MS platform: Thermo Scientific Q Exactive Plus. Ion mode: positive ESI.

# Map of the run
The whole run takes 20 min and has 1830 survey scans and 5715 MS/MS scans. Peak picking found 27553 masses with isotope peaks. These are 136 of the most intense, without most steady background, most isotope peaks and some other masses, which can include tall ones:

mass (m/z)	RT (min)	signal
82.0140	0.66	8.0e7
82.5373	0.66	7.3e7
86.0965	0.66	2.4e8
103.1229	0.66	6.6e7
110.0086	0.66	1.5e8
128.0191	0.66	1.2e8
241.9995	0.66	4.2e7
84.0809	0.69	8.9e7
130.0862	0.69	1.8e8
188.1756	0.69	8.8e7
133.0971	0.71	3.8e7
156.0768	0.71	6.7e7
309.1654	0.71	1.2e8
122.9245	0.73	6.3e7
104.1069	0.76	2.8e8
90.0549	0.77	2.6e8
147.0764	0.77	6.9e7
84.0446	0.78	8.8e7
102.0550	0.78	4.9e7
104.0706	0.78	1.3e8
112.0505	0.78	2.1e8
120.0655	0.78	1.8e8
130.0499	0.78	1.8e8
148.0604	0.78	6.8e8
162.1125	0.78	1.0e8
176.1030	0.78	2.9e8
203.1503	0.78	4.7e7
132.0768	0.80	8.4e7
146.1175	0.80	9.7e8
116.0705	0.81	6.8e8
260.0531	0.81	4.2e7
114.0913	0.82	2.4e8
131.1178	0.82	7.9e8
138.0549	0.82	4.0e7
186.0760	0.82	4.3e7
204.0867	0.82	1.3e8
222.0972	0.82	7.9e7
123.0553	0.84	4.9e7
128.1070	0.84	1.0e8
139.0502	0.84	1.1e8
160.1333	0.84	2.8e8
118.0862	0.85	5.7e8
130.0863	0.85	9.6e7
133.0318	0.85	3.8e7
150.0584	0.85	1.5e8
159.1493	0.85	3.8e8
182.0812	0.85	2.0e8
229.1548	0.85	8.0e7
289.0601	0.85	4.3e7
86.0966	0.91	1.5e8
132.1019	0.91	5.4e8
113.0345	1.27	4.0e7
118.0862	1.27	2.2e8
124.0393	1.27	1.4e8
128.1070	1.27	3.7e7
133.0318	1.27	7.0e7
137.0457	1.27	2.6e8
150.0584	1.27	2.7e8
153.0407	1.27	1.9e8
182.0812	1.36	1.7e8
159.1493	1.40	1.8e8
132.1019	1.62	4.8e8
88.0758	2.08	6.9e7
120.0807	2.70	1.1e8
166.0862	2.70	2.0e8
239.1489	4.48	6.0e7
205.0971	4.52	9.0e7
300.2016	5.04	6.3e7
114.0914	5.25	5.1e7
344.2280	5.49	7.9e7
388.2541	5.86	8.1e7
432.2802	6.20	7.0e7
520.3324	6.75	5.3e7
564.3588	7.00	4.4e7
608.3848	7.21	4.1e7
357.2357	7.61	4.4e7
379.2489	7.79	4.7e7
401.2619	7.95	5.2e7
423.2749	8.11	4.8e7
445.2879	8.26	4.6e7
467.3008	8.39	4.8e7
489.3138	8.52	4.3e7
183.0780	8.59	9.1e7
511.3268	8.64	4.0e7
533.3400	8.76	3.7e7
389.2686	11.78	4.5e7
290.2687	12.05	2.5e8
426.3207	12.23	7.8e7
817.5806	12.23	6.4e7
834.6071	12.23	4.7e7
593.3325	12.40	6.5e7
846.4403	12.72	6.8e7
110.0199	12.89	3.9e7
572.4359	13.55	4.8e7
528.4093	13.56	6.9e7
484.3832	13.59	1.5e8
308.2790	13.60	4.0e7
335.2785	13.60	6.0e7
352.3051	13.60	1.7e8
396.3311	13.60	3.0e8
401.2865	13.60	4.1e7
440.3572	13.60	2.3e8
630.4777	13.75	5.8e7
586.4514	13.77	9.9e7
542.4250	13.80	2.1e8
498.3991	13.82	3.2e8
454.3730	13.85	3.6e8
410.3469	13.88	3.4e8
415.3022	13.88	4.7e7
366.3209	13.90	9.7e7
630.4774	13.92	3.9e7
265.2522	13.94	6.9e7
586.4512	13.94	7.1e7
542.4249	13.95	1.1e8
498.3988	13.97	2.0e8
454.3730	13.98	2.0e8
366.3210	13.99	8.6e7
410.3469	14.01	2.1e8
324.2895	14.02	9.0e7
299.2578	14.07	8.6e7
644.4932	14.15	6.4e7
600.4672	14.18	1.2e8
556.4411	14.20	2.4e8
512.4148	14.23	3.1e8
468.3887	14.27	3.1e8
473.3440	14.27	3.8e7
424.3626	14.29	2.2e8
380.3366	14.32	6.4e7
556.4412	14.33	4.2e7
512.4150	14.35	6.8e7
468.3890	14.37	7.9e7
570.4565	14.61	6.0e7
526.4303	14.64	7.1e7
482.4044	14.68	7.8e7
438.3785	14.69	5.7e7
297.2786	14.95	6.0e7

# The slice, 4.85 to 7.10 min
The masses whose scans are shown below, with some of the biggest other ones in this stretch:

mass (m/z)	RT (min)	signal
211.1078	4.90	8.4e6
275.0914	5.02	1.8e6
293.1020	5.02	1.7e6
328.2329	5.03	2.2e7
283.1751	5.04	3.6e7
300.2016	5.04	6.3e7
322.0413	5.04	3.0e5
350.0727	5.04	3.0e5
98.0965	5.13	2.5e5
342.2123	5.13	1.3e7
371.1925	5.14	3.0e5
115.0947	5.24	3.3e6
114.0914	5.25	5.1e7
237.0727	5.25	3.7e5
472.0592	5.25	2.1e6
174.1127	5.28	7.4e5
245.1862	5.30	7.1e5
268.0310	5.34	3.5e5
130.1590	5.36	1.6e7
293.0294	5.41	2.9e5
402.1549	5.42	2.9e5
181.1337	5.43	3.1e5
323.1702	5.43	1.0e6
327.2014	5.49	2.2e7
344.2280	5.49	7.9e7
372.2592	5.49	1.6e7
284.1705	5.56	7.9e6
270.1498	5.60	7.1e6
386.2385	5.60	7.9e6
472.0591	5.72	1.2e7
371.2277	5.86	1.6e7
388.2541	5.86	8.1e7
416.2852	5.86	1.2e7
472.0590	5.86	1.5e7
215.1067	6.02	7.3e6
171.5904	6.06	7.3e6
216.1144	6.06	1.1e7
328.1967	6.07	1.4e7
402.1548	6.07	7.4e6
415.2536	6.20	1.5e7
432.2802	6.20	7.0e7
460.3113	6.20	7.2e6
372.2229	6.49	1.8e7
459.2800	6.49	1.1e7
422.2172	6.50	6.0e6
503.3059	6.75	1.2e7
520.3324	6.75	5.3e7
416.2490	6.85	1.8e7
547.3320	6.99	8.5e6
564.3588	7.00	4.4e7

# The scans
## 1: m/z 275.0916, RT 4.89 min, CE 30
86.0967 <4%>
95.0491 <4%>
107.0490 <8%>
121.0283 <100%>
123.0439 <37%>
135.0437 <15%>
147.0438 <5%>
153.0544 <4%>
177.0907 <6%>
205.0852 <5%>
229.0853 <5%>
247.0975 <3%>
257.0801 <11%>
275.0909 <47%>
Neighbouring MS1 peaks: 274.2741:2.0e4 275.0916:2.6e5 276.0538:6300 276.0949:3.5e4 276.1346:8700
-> Ion formula C15H15O5+; adduct and structure open. Estimated probability 1.00.
Peak assignments: 95.0491 C6H7O+ | 107.0490 C7H7O+ | 121.0283 C7H5O2+ | 123.0439 C7H7O2+ | 135.0437 C8H7O2+ | 147.0438 C9H7O2+ | 177.0907 C11H13O2+ | 205.0852 C12H13O3+ | 229.0853 C14H13O3+ | 257.0801 C15H13O4+ | 275.0909 precursor

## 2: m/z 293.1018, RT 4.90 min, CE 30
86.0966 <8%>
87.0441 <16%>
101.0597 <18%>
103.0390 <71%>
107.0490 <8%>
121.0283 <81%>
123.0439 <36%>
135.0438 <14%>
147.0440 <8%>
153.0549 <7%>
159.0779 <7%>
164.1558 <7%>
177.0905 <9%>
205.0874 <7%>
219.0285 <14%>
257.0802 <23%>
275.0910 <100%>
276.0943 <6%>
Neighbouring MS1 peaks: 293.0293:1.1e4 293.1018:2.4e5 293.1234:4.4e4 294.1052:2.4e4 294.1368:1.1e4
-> Ion formula probably C15H17O6+. Estimated probability 0.75.
Peak assignments: 87.0441 C4H7O2+ | 101.0597 C5H9O2+ | 103.0390 C4H7O3+ | 107.0490 C7H7O+ | 121.0283 C7H5O2+ | 123.0439 C7H7O2+ | 135.0438 C8H7O2+ | 147.0440 C9H7O2+ | 153.0549 C8H9O3+ | 177.0905 C11H13O2+ | 219.0285 C11H7O5+ | 257.0802 C15H13O4+ | 275.0910 C15H15O5+

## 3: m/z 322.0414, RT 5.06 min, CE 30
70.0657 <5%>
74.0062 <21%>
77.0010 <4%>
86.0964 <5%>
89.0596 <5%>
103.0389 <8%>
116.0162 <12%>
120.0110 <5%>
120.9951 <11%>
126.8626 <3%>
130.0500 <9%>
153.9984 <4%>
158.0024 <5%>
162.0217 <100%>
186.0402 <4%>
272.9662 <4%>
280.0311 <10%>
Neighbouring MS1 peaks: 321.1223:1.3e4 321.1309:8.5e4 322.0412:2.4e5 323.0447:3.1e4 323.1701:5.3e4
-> Tentative formulas, best first: C11H16NO6S2+ 0.76. The first would be C11H15NO6S2 as [M+H]+. If C11H16NO6S2+: assigned product ions: 280.0311 C9H14NO5S2+, 162.0217 C5H8NO3S+, 153.9984 C3H8NO2S2+, 130.0500 C5H8NO3+, 120.9951 C3H5O3S+, 120.0110 C3H6NO2S+, 116.0162 C4H6NOS+, 103.0389 C4H7O3+, 89.0596 C4H9O2+, 86.0964 C5H12N+, 74.0062 C2H4NS+, 70.0657 C4H8N+.

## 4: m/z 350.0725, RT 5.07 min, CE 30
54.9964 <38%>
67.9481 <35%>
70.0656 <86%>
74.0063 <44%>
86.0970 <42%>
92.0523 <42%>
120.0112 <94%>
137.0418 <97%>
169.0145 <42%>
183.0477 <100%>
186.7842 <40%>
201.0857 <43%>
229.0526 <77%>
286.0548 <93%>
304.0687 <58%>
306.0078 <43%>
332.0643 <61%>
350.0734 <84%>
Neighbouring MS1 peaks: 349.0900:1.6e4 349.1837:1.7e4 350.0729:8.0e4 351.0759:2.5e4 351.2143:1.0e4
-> C13H20NO6S2+; most likely C13H19NO6S2 as [M+H]+. No structure assigned. Estimated probability 0.71. Class: Carboxylic acids and derivatives.
Peak assignments: 70.0656 C4H8N+ | 74.0063 C2H4NS+ | 86.0970 C5H12N+ | 92.0523 C3H10NS+ | 120.0112 C3H6NO2S+ | 137.0418 C8H9S+ | 169.0145 C8H9S2+ | 183.0477 C9H11O2S+ | 229.0526 C10H13O4S+ | 350.0734 precursor

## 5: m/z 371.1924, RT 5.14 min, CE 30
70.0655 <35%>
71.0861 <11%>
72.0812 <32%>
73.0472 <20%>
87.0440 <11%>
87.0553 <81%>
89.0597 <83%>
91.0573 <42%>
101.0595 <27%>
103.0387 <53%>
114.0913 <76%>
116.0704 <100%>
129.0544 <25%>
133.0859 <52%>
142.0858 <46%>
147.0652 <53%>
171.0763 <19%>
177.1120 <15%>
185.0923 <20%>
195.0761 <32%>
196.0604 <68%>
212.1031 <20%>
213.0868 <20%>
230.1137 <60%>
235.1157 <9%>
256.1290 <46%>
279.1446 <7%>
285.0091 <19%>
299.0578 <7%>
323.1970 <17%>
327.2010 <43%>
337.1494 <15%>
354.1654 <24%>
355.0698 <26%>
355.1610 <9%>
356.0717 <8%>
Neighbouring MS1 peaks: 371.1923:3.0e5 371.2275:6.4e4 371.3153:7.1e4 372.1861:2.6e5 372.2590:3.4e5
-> C16H27N4O6+; most likely C16H26N4O6 as [M+H]+. No structure assigned. Estimated probability 0.95.
Peak assignments: 70.0655 C4H8N+ | 71.0861 C5H11+ | 72.0812 C4H10N+ | 87.0440 C4H7O2+ | 87.0553 C3H7N2O+ | 89.0597 C4H9O2+ | 101.0595 C5H9O2+ | 103.0387 C4H7O3+ | 114.0913 C6H12NO+ | 116.0704 C5H10NO2+ | 129.0544 C6H9O3+ | 142.0858 C7H12NO2+ | 147.0652 C6H11O4+ | 171.0763 C7H11N2O3+ | 177.1120 C8H17O4+ | 185.0923 C8H13N2O3+ | 195.0761 C9H11N2O3+ | 196.0604 C9H10NO4+ | 212.1031 C9H14N3O3+ | 213.0868 C9H13N2O4+ | 230.1137 C9H16N3O4+ | 256.1290 C11H18N3O4+ | 279.1446 C13H19N4O3+ | 337.1494 C15H21N4O5+ | 354.1654 C16H24N3O6+ | 355.1610 C15H23N4O6+
Chance of each structure for C16H26N4O6 [M+H]+: CC(=O)NC(C(=O)NC(CC(N)=O)C(=O)N1CCCC1C(=O)O)C(C)C (in silico), p=12% | other, p=88%

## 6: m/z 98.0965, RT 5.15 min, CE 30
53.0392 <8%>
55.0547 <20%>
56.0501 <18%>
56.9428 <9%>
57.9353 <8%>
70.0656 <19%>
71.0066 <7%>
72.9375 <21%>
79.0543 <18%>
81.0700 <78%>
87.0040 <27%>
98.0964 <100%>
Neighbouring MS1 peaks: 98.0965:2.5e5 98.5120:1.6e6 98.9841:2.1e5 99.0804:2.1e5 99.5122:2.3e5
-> Ion formula C6H12N+; adduct and structure open. Estimated probability 0.99.
Peak assignments: 53.0392 C4H5+ | 55.0547 C4H7+ | 56.0501 C3H6N+ | 70.0656 C4H8N+ | 81.0700 C6H9+ | 98.0964 precursor

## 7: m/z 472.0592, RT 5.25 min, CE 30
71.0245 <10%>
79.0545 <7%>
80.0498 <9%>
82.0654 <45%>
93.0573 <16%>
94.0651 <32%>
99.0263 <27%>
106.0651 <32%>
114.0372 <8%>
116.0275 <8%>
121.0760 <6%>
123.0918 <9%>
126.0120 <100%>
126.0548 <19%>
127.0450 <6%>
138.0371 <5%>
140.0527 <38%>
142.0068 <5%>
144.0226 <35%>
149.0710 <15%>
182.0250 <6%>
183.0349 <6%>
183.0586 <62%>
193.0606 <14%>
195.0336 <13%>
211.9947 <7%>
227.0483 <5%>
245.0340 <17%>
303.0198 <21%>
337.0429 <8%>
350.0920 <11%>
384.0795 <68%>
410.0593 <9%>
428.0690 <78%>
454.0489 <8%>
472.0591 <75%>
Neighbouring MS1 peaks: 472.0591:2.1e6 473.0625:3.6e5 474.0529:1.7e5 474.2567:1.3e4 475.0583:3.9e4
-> C16H18N5O8S2+; most likely C16H17N5O8S2 as [M+H]+. No structure assigned. Estimated probability 0.92.
Peak assignments: 71.0245 C2H3N2O+ | 79.0545 C6H7+ | 80.0498 C5H6N+ | 82.0654 C5H8N+ | 93.0573 C6H7N+• | 94.0651 C6H8N+ | 99.0263 C5H7S+ | 106.0651 C7H8N+ | 114.0372 C5H8NS+ | 116.0275 C3H6N3S+ | 121.0760 C7H9N2+ | 123.0918 C7H11N2+ | 126.0120 C4H4N3S+ | 126.0548 C6H8NO2+ | 138.0371 C7H8NS+ | 140.0527 C7H10NS+ | 142.0068 C4H4N3OS+ | 144.0226 C4H6N3OS+ | 149.0710 C8H9N2O+ | 183.0586 C8H11N2OS+ | 193.0606 C9H9N2O3+ | 195.0336 C7H7N4OS+ | 227.0483 C9H11N2O3S+ | 350.0920 C14H16N5O4S+ | 384.0795 C14H18N5O4S2+ | 410.0593 C15H16N5O5S2+ | 428.0690 C15H18N5O6S2+ | 454.0489 C16H16N5O7S2+ | 472.0591 precursor
Chance of each structure for C16H17N5O8S2 [M+H]+: CC=C1CSC(C(NC(=O)C(=NOCC(=O)O)c2csc(N)n2)C(=O)O)N=C1C(=O)O, p=11% | CC1OC(=O)C2=C1CSC(C(NC(=O)C(=NOCC(=O)O)c1csc(N)n1)C(=O)O)N2, p=3% | other, p=86%

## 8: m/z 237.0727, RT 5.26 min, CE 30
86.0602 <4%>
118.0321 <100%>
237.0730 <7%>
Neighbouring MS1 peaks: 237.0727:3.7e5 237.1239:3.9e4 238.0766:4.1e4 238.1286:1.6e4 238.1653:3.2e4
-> C8H17N2O2S2+; most likely C8H16N2O2S2 as [M+H]+. No structure assigned. Estimated probability 0.93.
Peak assignments: 118.0321 C4H8NOS+ | 237.0730 precursor
Chance of each structure for C8H16N2O2S2 [M+H]+: CN(C=O)CCSSCCN(C)C=O (in silico), p=13% | other, p=87%

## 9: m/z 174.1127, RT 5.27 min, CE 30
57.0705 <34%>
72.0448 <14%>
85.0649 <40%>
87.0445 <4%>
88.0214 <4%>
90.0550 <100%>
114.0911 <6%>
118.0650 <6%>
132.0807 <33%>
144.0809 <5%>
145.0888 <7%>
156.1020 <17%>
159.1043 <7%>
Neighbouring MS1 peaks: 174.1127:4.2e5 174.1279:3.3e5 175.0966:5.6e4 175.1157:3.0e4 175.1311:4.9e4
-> C8H16NO3+; most likely C8H15NO3 as [M+H]+. No structure assigned. Estimated probability 0.96. Class: Carboxylic acids and derivatives.
Peak assignments: 57.0705 C4H9+ | 72.0448 C3H6NO+ | 85.0649 C5H9O+ | 90.0550 C3H8NO2+ | 114.0911 C6H12NO+ | 156.1020 C8H14NO2+

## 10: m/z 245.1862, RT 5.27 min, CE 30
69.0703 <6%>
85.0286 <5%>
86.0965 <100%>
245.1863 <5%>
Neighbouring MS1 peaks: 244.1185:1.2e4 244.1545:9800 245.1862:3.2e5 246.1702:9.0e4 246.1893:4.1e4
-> Ion formula C12H25N2O3+; adduct and structure open. Estimated probability 1.00. Class: Carboxylic acids and derivatives.
Peak assignments: 69.0703 C5H9+ | 85.0286 C4H5O2+ | 86.0965 C5H12N+ | 245.1863 precursor

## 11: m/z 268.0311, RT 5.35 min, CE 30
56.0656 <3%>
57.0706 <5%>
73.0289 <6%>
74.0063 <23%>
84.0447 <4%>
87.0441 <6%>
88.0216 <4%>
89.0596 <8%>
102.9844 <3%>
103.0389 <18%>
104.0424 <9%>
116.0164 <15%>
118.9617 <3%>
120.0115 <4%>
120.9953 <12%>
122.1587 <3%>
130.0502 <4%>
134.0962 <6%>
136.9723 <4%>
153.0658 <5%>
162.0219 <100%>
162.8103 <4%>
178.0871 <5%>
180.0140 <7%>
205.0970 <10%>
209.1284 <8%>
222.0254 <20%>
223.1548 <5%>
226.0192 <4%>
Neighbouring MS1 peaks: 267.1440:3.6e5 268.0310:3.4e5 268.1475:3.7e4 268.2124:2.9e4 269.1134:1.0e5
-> Ion formula probably C8H14NO5S2+. Estimated probability 0.86. Class: Carboxylic acids and derivatives.
Peak assignments: 57.0706 C4H9+ | 73.0289 C3H5O2+ | 74.0063 C2H4NS+ | 84.0447 C4H6NO+ | 87.0441 C4H7O2+ | 88.0216 C3H6NS+ | 89.0596 C4H9O2+ | 103.0389 C4H7O3+ | 116.0164 C4H6NOS+ | 120.9953 C3H5O3S+ | 136.9723 C3H5O2S2+ | 162.0219 C5H8NO3S+ | 180.0140 C5H10NO2S2+ | 222.0254 C7H12NO3S2+ | 226.0192 C6H12NO4S2+

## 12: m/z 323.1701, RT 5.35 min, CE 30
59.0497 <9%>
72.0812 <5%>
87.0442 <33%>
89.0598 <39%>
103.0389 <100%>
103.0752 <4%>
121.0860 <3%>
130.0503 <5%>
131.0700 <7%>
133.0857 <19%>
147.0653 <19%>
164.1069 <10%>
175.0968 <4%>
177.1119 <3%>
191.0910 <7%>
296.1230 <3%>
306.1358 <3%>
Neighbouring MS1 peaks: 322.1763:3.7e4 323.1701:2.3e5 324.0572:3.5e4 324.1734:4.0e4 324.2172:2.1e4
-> Ion formula C14H27O8+; adduct and structure open. Estimated probability 1.00.
Peak assignments: 59.0497 C3H7O+ | 87.0442 C4H7O2+ | 89.0598 C4H9O2+ | 103.0389 C4H7O3+ | 103.0752 C5H11O2+ | 131.0700 C6H11O3+ | 147.0653 C6H11O4+ | 191.0910 C8H15O5+
Chance of each structure for C14H26O8 [M+H]+: 1,4,7,10,13,16,19-heptaoxacyclohenicosan-2-one, O=C1COCCOCCOCCOCCOCCOCCO1, p=43% | other, p=57%

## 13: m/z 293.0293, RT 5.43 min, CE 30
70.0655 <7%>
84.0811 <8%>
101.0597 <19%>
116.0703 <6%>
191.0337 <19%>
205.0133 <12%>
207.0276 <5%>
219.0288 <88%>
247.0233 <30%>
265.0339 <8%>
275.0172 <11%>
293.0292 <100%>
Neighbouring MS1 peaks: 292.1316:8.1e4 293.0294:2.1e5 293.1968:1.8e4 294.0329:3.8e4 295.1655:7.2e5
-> C13H9O8+; most likely C13H8O8 as [M+H]+. No structure assigned. Estimated probability 0.82.
Peak assignments: 191.0337 C10H7O4+ | 219.0288 C11H7O5+ | 247.0233 C12H7O6+ | 265.0339 C12H9O7+ | 293.0292 precursor
Chance of each structure for C13H8O8 [M+H]+: Brevifolincarboxylic acid, O=C1CC(C(=O)O)c2c1oc(=O)c1cc(O)c(O)c(O)c21, p=14% | O=C(O)C1Cc2c(oc(=O)c3cc(O)c(O)c(O)c23)C1=O, p=12% | O=C(O)Cc1c2c3c(cc(O)c(O)c3oc1=O)C(=O)OC2, p=9% | other, p=65%

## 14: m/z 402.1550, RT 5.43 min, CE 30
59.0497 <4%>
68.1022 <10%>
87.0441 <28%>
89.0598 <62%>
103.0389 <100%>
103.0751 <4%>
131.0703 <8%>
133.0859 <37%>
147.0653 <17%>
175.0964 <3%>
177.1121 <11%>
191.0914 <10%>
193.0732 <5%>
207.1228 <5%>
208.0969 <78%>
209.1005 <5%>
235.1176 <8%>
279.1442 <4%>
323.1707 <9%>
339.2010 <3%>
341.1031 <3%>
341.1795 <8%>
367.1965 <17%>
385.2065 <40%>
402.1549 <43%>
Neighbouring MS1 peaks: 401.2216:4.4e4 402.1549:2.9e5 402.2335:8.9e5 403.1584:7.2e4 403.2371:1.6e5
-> Tentative formulas, best first: C21H24NO7+ 0.63. If C21H24NO7+: peaks explained: 208.0969 C11H14NO3+, 191.0914 C8H15O5+, 177.1121 C8H17O4+, 147.0653 C6H11O4+, 131.0703 C6H11O3+, 103.0389 C4H7O3+, 89.0598 C4H9O2+, 87.0441 C4H7O2+, 59.0497 C3H7O+. The spectrum may be mixed.

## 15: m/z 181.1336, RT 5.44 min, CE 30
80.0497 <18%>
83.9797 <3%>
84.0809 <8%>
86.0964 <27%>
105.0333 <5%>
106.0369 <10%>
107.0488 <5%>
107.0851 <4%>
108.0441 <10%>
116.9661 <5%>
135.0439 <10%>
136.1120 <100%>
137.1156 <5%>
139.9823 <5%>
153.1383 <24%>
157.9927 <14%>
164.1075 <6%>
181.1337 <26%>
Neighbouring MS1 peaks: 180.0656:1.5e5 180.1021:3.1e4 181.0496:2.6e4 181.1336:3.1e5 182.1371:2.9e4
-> Ion formula C10H17N2O+; adduct and structure open. Estimated probability 0.99.
Peak assignments: 80.0497 C5H6N+ | 84.0809 C5H10N+ | 86.0964 C5H12N+ | 107.0488 C7H7O+ | 107.0851 C8H11+ | 108.0441 C6H6NO+ | 136.1120 C9H14N+ | 153.1383 C9H17N2+ | 164.1075 C10H14NO+ | 181.1337 precursor

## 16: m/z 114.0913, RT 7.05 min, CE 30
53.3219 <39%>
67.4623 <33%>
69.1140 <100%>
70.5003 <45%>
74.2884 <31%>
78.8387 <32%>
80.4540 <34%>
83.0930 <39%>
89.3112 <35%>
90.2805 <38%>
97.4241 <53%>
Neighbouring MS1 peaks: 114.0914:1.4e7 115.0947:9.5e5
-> Ion formula probably C6H12NO+. This scan alone may not settle the call. Much of the strong signal is not assigned to this ion.

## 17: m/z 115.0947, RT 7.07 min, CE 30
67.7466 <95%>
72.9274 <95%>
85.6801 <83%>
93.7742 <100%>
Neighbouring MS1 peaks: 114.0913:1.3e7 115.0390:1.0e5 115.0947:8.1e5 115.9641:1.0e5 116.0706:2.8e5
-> Ion formula probably C6H12NO+. What was isolated is the M+1 isotope of that ion.

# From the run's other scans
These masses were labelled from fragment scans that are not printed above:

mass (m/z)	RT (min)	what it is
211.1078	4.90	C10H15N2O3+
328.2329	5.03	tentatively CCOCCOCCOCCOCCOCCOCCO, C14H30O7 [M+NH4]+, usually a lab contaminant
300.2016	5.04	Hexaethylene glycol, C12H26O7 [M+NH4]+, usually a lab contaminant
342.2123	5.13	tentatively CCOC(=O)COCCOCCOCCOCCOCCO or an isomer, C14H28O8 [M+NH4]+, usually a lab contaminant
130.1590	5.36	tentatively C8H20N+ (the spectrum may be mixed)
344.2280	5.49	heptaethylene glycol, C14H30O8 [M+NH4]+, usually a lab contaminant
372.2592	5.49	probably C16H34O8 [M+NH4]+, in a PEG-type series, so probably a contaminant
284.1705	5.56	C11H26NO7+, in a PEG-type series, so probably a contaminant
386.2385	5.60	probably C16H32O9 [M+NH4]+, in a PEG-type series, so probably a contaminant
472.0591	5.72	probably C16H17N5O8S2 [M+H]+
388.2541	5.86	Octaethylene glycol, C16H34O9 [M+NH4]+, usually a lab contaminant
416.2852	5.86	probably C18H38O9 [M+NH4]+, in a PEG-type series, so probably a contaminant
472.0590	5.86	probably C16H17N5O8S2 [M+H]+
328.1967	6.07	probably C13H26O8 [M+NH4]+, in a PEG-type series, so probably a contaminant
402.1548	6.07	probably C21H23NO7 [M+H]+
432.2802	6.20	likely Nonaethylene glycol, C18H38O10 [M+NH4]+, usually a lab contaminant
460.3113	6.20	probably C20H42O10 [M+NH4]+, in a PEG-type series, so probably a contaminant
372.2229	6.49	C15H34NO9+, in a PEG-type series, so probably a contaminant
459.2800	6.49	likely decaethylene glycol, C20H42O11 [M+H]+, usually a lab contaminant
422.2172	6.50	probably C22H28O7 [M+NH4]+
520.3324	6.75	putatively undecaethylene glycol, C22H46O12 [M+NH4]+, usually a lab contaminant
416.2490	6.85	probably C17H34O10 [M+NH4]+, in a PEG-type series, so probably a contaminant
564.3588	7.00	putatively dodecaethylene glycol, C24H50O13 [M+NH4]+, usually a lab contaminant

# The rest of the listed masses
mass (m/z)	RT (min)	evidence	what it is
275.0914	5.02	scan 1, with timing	C15H15O5+, probably an in-source fragment of the molecule that gives 293.1020 (tentatively C15H17O6+)
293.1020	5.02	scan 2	tentatively C15H17O6+
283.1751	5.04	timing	probably [M+H]+ of the molecule that gives 300.2016 (Hexaethylene glycol), usually a lab contaminant
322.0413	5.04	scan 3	unlabelled
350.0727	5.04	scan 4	probably C13H19NO6S2 [M+H]+
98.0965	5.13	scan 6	C6H12N+
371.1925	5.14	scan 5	probably C16H26N4O6 [M+H]+
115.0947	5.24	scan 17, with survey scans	probably an isotope peak of 114.0914
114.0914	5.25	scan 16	tentatively C6H12NO+ (the spectrum may be mixed)
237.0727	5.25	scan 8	probably C8H16N2O2S2 [M+H]+
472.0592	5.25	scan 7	probably C16H17N5O8S2 [M+H]+
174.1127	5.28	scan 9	probably C8H15NO3 [M+H]+
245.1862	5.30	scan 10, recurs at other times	C12H25N2O3+ (perhaps background, or a peak's tail)
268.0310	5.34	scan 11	tentatively C8H14NO5S2+
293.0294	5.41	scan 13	probably C13H8O8 [M+H]+
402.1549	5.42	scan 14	unlabelled
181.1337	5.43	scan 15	C10H17N2O+
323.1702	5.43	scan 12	C14H27O8+
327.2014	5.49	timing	probably [M+H]+ of the molecule that gives 344.2280 (heptaethylene glycol), usually a lab contaminant
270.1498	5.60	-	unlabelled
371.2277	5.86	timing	probably [M+H]+ of the molecule that gives 388.2541 (Octaethylene glycol), usually a lab contaminant
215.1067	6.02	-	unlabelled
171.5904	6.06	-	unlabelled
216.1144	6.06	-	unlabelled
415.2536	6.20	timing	probably [M+H]+ of the molecule that gives 432.2802 (likely Nonaethylene glycol), usually a lab contaminant
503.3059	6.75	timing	probably [M+H]+ of the molecule that gives 520.3324 (putatively undecaethylene glycol), usually a lab contaminant
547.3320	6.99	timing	probably [M+H]+ of the molecule that gives 564.3588 (putatively dodecaethylene glycol), usually a lab contaminant

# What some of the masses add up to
- At 5.04 min, 2 masses probably come from one molecule, Hexaethylene glycol (C12H26O7), usually a lab contaminant: 300.2016 [M+NH4]+ and 283.1751 [M+H]+.
- At 5.49 min, 2 masses probably come from one molecule, heptaethylene glycol (C14H30O8), usually a lab contaminant: 344.2280 [M+NH4]+ and 327.2014 [M+H]+.
- At 5.86 min, 2 masses probably come from one molecule, Octaethylene glycol (C16H34O9), usually a lab contaminant: 388.2541 [M+NH4]+ and 371.2277 [M+H]+.
- At 6.20 min, 2 masses probably come from one molecule, likely Nonaethylene glycol (C18H38O10), usually a lab contaminant: 432.2802 [M+NH4]+ and 415.2536 [M+H]+.
- At 6.75 min, 2 masses probably come from one molecule, putatively undecaethylene glycol (C22H46O12), usually a lab contaminant: 520.3324 [M+NH4]+ and 503.3059 [M+H]+.
- At 7.00 min, 2 masses probably come from one molecule, putatively dodecaethylene glycol (C24H50O13), usually a lab contaminant: 564.3588 [M+NH4]+ and 547.3320 [M+H]+.